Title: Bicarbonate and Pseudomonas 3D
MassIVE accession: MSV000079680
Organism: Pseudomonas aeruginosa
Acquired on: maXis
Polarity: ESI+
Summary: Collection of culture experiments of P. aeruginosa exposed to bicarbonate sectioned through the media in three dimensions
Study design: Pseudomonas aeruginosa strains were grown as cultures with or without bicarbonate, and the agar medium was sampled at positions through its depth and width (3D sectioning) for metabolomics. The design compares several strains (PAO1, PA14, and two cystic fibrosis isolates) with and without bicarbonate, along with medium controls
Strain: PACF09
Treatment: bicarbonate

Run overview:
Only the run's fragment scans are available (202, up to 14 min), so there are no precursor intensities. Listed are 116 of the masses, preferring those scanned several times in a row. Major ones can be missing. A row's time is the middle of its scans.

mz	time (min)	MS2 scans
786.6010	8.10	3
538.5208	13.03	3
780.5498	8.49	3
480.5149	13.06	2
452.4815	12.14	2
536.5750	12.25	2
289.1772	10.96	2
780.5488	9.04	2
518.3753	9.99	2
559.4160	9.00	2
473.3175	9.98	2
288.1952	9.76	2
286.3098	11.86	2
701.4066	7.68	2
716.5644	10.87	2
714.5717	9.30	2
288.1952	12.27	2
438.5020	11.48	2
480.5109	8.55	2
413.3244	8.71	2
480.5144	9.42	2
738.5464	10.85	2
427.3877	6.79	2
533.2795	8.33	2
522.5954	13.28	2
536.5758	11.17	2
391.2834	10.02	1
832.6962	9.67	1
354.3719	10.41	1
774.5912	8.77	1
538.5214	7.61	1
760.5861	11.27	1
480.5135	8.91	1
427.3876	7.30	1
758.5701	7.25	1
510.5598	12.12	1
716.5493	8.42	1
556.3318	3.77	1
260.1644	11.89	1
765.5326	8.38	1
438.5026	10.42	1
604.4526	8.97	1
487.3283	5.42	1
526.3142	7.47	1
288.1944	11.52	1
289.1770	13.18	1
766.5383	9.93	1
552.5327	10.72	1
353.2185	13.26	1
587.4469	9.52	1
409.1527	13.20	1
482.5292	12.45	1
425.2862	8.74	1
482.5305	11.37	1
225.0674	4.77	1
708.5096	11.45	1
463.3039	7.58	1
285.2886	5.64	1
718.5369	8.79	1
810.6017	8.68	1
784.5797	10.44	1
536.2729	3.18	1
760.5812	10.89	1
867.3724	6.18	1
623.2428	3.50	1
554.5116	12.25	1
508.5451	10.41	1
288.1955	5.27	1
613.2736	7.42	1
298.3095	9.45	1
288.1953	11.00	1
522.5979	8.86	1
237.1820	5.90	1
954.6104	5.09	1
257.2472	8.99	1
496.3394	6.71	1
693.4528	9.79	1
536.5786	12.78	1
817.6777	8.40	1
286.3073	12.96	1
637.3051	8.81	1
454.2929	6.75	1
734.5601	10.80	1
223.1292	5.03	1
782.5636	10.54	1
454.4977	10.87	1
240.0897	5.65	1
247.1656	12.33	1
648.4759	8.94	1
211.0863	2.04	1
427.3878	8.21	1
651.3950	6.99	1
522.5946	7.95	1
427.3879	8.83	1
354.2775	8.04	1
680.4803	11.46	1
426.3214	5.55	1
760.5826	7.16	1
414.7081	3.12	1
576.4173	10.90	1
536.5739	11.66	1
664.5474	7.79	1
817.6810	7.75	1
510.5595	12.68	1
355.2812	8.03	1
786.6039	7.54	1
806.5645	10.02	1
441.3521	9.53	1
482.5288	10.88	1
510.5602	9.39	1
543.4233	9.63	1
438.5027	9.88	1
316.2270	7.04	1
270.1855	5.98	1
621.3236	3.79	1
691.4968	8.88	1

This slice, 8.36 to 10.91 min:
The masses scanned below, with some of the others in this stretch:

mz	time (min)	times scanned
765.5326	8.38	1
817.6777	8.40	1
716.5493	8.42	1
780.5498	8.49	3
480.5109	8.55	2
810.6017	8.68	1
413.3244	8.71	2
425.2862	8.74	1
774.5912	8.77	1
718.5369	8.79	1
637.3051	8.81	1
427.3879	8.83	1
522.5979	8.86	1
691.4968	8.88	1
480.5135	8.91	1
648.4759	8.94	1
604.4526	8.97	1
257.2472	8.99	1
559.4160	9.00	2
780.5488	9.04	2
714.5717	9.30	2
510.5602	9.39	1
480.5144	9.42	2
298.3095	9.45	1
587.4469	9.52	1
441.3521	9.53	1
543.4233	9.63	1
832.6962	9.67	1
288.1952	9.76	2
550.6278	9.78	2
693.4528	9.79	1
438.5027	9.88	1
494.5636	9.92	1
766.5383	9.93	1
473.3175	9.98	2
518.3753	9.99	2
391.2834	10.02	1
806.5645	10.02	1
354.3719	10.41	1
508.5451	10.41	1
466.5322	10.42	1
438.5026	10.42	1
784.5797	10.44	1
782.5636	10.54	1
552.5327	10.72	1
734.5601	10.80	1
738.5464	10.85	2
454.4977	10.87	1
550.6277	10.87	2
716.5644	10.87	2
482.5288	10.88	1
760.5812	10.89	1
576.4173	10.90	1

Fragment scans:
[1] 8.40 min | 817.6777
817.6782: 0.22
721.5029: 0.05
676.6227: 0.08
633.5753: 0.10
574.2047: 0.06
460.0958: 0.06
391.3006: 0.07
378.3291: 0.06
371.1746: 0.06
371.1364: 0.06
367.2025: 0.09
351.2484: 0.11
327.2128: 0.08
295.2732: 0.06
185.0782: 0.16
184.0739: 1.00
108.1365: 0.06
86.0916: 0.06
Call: C46H94N2O7P+; most likely C46H90NO7P as [M+NH4]+. No structure assigned. Likely class: Glycerophospholipids.
Annotated peaks: 817.6782 = precursor | 676.6227 = C43H82NO4+ | 391.3006 = C28H39O+ | 295.2732 = C18H35N2O+ | 184.0739 = C5H15NO4P+

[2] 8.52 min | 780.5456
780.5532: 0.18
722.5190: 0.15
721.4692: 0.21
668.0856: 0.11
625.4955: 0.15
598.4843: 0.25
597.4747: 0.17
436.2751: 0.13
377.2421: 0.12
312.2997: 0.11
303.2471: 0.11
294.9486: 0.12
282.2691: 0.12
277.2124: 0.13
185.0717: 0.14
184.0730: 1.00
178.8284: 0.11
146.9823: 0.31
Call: Tentative composition C42H80NNaO8P+. This ion alone may not settle the call.
Annotated peaks: 780.5532 = precursor | 277.2124 = C16H30NaO2+ | 146.9823 = C2H5NaO4P+

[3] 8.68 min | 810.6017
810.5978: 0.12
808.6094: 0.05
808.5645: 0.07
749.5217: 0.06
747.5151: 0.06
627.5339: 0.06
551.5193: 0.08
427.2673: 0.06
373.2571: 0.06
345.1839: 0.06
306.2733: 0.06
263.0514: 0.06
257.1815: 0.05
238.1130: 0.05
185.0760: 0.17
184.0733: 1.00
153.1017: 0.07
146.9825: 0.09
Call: Likely the lipid PC 38:4 (C46H84NO8P, [M+H]+).
Annotated peaks: 810.5978 = precursor | 627.5339 = C41H71O4+ | 551.5193 = C39H67O+ | 184.0733 = C5H15NO4P+

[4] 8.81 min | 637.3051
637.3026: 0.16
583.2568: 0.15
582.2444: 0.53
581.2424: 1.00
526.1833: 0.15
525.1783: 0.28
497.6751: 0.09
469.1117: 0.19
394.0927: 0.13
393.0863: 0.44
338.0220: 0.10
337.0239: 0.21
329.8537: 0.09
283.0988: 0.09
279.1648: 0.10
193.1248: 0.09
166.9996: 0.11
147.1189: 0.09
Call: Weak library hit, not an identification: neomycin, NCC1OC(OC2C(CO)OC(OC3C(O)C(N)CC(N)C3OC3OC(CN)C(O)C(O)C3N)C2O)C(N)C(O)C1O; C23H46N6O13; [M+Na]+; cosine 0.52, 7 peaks. Mass differences fit C4H8 to 581.2424.

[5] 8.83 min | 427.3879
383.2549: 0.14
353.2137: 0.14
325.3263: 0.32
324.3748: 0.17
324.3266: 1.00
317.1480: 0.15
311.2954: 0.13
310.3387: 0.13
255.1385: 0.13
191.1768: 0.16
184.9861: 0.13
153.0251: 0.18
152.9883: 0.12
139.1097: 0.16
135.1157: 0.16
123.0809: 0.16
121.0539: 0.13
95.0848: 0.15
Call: Tentative composition C25H51N2O3+.

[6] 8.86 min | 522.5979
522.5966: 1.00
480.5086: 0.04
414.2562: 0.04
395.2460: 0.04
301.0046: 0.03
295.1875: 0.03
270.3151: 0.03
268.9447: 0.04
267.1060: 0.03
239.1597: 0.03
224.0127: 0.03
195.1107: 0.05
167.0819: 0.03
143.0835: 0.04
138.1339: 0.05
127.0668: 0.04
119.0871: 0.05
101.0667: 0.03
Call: Tentative composition C36H76N+.

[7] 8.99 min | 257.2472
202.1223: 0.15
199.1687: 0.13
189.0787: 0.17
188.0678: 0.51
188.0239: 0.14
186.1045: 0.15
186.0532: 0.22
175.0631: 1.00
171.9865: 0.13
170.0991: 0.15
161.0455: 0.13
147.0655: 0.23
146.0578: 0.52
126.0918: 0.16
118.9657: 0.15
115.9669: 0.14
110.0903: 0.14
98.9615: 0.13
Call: Tentative composition C16H33O2+. Much of the strong signal is not assigned to this ion.

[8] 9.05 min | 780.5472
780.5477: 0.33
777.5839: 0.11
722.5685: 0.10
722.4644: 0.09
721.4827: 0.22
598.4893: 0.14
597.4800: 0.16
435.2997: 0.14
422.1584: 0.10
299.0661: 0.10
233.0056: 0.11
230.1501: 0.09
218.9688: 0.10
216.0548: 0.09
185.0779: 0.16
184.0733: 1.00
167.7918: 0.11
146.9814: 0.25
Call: Tentative composition C42H80NNaO8P+. This scan alone may not settle the call.
Annotated peaks: 780.5477 = precursor | 598.4893 = C33H70NNaO4P+ | 230.1501 = C13H21NNaO+ | 218.9688 = C6H4O7P+ | 146.9814 = C2H5NaO4P+

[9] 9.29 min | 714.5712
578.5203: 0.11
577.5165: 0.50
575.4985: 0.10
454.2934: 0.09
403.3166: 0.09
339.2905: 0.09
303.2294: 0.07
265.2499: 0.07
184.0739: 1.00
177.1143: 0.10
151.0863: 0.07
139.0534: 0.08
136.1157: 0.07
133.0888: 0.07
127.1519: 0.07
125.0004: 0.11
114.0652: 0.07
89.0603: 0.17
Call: Low-mass fragments fit 114.0652 C4H8N3O+, 89.0603 C4H9O2+. Possible markers: 89.0603 (polyethylene glycol unit).

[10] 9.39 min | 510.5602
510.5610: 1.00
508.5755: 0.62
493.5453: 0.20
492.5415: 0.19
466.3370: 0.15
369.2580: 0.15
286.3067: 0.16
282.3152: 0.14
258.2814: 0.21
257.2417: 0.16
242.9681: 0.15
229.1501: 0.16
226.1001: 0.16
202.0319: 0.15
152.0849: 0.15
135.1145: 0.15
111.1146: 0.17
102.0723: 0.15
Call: Tentative composition C34H72NO+. This scan alone may not settle the call. Much of the strong signal is not assigned to this ion.

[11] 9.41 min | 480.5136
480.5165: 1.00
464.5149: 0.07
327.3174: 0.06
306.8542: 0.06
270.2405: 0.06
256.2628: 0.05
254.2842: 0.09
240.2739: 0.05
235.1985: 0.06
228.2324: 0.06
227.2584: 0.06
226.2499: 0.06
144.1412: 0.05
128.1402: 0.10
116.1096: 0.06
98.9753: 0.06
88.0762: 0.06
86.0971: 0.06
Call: Tentative composition C32H66NO+. This scan alone may not settle the call.

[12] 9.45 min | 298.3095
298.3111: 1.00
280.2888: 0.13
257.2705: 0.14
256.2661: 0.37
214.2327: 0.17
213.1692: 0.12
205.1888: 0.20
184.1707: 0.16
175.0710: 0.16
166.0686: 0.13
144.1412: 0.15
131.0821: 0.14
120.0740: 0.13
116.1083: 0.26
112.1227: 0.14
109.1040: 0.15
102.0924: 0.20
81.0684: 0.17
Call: Tentative composition C19H40NO+. Much of the strong signal is not assigned to this ion.

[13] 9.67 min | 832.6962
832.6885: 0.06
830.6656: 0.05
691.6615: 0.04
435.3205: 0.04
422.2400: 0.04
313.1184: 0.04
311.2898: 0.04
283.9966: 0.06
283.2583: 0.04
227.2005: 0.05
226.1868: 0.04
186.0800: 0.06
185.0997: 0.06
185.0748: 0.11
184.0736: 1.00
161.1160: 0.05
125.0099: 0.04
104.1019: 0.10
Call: Tentative composition C47H96N2O7P+. What was isolated is the M+1 isotope of that ion.

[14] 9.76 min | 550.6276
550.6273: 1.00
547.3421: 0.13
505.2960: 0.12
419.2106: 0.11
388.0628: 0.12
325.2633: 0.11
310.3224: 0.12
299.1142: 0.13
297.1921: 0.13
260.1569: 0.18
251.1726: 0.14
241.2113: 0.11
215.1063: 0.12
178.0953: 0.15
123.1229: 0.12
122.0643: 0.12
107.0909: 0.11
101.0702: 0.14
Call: Tentative composition C38H80N+. Much of the strong signal is not assigned to this ion.

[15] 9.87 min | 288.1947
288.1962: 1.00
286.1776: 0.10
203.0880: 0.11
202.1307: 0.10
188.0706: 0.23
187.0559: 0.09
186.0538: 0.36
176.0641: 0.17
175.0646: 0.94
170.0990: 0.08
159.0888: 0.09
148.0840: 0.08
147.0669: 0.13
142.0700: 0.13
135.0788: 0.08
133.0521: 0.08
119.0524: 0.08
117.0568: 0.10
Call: Tentative composition C18H26NO2+. Much of the strong signal is not assigned to this ion.

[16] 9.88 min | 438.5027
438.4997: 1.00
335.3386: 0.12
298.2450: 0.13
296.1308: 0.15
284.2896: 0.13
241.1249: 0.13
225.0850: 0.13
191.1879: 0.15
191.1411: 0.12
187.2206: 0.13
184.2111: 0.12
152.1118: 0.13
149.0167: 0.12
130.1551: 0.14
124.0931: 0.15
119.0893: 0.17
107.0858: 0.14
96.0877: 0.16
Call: Tentative composition C30H64N+. This scan alone may not settle the call. Much of the strong signal is not assigned to this ion.

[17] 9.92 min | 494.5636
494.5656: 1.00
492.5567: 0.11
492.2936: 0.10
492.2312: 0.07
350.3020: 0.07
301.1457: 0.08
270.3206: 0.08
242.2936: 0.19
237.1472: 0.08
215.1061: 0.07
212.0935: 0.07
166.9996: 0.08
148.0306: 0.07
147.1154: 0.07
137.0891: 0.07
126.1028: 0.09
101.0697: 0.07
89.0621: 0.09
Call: Tentative composition C34H72N+. This scan alone may not settle the call.

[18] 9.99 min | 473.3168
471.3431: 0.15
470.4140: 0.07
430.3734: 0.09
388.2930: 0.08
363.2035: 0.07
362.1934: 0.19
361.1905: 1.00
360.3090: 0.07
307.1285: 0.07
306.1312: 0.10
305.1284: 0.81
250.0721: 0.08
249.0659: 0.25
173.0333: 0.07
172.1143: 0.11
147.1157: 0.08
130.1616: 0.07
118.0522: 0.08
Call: Tentative composition C29H46O3P+. This scan alone may not settle the call.
Candidates for C29H45O3P [M+H]+, with the chance of each: CC(C)(C)c1ccc(OP(C)(=O)Oc2ccc(C(C)(C)C)cc2C(C)(C)C)c(C(C)(C)C)c1 0.16 | bis(2,4-ditert-butylphenyl) methyl phosphite, COP(Oc1ccc(C(C)(C)C)cc1C(C)(C)C)Oc1ccc(C(C)(C)C)cc1C(C)(C)C 0.09 | Cc1cc(C(C)(C)C)c(OP(O)Oc2ccc(C(C)(C)C)cc2C(C)(C)C)c(C(C)(C)C)c1 0.07 | something else 0.68
Annotated peaks: 361.1905 = C21H30O3P+ | 305.1284 = C17H22O3P+ | 249.0659 = C13H14O3P+ | 147.1157 = C11H15+

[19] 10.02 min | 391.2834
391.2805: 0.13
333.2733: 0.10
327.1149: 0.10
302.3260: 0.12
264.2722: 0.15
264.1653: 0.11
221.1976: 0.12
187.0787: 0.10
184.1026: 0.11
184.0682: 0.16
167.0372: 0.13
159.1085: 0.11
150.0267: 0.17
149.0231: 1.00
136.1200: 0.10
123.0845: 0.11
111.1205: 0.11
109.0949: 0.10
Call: Tentative composition C24H39O4+. Much of the strong signal is not assigned to this ion.

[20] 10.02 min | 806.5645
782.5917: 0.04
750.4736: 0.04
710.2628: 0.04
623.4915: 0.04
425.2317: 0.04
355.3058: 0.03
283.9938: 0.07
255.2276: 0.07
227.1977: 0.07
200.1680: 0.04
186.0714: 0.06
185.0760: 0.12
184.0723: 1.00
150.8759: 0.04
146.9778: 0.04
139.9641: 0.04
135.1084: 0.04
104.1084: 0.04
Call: Likely the lipid PC 38:6 (C46H80NO8P, [M+H]+).
Annotated peaks: 283.9938 = C10H7NO7P+ | 184.0723 = C5H15NO4P+

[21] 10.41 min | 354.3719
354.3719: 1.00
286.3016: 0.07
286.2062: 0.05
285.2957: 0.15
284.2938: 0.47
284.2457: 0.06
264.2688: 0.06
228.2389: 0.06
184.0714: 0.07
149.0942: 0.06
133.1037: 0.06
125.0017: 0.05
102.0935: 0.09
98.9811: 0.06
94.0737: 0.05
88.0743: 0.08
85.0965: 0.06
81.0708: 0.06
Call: C23H48NO+; most likely C23H47NO as [M+H]+. No structure assigned.

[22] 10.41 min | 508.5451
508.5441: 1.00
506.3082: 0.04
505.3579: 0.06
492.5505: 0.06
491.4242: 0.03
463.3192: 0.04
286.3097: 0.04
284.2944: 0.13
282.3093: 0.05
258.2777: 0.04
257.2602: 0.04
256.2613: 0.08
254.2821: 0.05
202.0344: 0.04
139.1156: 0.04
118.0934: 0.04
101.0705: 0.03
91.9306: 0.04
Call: Tentative composition C34H70NO+.

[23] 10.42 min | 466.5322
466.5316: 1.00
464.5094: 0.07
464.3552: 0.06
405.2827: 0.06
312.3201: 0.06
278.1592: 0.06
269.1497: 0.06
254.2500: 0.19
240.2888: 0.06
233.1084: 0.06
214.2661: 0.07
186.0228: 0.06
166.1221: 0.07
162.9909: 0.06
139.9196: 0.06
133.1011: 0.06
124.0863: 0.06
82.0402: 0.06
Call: Tentative composition C32H68N+. This scan alone may not settle the call.

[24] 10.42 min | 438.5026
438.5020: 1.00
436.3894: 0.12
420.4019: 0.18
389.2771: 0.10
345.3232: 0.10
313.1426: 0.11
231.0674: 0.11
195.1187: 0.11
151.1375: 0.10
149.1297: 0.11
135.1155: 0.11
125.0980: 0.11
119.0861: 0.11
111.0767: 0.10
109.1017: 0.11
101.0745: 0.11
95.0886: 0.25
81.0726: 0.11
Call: Tentative composition C30H64N+. This scan alone may not settle the call.

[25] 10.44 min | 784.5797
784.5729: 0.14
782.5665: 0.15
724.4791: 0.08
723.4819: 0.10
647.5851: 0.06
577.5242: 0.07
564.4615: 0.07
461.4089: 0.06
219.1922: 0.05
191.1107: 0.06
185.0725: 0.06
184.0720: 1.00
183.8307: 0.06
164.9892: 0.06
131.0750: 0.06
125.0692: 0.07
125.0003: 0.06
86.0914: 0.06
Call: C44H83NO8P+; most likely C44H82NO8P as [M+H]+. No structure assigned.
Annotated peaks: 564.4615 = C34H62NO5+ | 461.4089 = C27H58O3P+ | 184.0720 = C5H15NO4P+ | 125.0003 = C2H6O4P+

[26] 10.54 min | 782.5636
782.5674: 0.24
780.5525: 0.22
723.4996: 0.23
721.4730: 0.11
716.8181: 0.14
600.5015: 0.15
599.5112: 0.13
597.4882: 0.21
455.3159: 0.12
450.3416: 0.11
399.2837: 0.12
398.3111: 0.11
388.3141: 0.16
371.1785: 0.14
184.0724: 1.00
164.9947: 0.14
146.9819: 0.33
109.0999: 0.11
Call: C44H81NO8P+; most likely C44H80NO8P as [M+H]+. No structure assigned. This scan alone may not settle the call.
Annotated peaks: 782.5674 = precursor | 723.4996 = C41H72O8P+ | 184.0724 = C5H15NO4P+ | 164.9947 = C4H6O5P+ | 109.0999 = C8H13+

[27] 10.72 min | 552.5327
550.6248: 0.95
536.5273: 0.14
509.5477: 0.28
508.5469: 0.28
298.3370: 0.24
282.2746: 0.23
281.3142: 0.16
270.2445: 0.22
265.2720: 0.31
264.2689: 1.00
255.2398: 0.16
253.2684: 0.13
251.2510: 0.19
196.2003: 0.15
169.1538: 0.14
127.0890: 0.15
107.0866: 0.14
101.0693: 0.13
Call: Tentatively the lipid Cer 35:1;O2 (C35H69NO3, [M+H]+). Much of the strong signal is not assigned to this ion.

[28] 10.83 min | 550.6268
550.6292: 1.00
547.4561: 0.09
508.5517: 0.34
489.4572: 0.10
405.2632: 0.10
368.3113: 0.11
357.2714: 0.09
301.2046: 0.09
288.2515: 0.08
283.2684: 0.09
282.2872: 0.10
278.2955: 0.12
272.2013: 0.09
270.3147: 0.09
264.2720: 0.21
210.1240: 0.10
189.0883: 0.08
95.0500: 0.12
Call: Tentative composition C38H80N+. This scan alone may not settle the call.

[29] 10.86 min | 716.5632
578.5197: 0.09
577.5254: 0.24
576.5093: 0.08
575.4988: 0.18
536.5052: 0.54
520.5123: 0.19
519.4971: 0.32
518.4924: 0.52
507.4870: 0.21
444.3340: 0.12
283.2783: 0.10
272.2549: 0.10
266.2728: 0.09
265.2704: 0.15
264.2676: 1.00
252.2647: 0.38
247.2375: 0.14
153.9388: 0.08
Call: Likely the lipid HexCer 34:1;O3 (C40H77NO9, [M+H]+).
Annotated peaks: 575.4988 = C37H67O4+ | 536.5052 = C34H66NO3+ | 518.4924 = C34H64NO2+ | 444.3340 = C24H46NO6+ | 264.2676 = C18H34N+

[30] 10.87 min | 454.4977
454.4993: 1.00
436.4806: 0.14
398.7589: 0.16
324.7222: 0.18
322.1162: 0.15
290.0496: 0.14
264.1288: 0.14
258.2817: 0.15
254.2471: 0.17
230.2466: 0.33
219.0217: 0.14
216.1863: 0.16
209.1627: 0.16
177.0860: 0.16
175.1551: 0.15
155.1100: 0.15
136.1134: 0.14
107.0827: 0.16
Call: Tentative composition C30H64NO+. Much of the strong signal is not assigned to this ion.

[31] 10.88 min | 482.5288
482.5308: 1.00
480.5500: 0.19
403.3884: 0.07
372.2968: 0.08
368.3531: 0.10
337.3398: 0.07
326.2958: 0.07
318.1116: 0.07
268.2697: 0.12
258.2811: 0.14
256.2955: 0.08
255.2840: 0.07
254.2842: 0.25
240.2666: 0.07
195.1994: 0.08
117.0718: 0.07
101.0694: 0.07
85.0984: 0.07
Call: Tentative composition C32H68NO+. This scan alone may not settle the call.

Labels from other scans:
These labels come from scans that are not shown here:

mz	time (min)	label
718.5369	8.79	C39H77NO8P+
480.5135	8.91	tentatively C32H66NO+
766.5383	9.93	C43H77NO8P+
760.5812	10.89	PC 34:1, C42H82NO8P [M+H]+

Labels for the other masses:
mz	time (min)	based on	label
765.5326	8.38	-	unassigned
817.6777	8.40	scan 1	probably C46H90NO7P [M+NH4]+
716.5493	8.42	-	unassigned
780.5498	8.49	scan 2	tentatively C42H80NNaO8P+
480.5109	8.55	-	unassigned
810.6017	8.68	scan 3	likely PC 38:4, C46H84NO8P [M+H]+
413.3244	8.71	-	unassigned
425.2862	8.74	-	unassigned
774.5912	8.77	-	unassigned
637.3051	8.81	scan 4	unassigned
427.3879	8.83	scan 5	tentatively C25H51N2O3+
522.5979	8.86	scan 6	tentatively C36H76N+
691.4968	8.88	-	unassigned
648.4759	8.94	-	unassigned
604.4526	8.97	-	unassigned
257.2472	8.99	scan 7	tentatively C16H33O2+ (the spectrum may be mixed)
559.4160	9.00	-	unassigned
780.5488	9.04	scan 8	tentatively C42H80NNaO8P+
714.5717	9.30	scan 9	unassigned
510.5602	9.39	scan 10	tentatively C34H72NO+ (the spectrum may be mixed)
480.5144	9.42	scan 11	tentatively C32H66NO+
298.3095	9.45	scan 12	tentatively C19H40NO+ (the spectrum may be mixed)
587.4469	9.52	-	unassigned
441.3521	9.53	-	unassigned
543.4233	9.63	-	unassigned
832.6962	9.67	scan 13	perhaps an isotope peak of C47H96N2O7P+
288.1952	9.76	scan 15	tentatively C18H26NO2+ (the spectrum may be mixed)
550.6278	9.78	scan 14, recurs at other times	tentatively C38H80N+ (the spectrum may be mixed) (perhaps background, or a peak's tail)
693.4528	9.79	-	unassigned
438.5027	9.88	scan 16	tentatively C30H64N+ (the spectrum may be mixed)
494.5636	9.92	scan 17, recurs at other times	tentatively C34H72N+ (perhaps background, or a peak's tail)
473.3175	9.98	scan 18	tentatively C29H46O3P+
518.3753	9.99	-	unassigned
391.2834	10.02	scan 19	tentatively C24H39O4+ (the spectrum may be mixed)
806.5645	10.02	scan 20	likely PC 38:6, C46H80NO8P [M+H]+
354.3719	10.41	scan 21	probably C23H47NO [M+H]+
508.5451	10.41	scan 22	tentatively C34H70NO+
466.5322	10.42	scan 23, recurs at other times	tentatively C32H68N+ (perhaps background, or a peak's tail)
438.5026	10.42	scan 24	tentatively C30H64N+
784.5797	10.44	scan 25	probably C44H82NO8P [M+H]+
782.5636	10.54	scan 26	probably C44H80NO8P [M+H]+
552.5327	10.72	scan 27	tentatively Cer 35:1;O2, C35H69NO3 [M+H]+ (the spectrum may be mixed)
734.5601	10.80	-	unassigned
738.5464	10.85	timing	probably [M+Na]+ of the molecule that gives 716.5644 (likely HexCer 34:1;O3)
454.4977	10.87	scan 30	tentatively C30H64NO+ (the spectrum may be mixed)
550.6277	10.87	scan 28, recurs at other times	tentatively C38H80N+ (perhaps background, or a peak's tail)
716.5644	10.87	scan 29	likely HexCer 34:1;O3, C40H77NO9 [M+H]+
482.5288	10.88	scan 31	tentatively C32H68NO+
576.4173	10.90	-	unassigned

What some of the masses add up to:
- At 10.87 min, 2 masses probably come from one molecule, likely HexCer 34:1;O3 (C40H77NO9): 716.5644 [M+H]+ and 738.5464 [M+Na]+.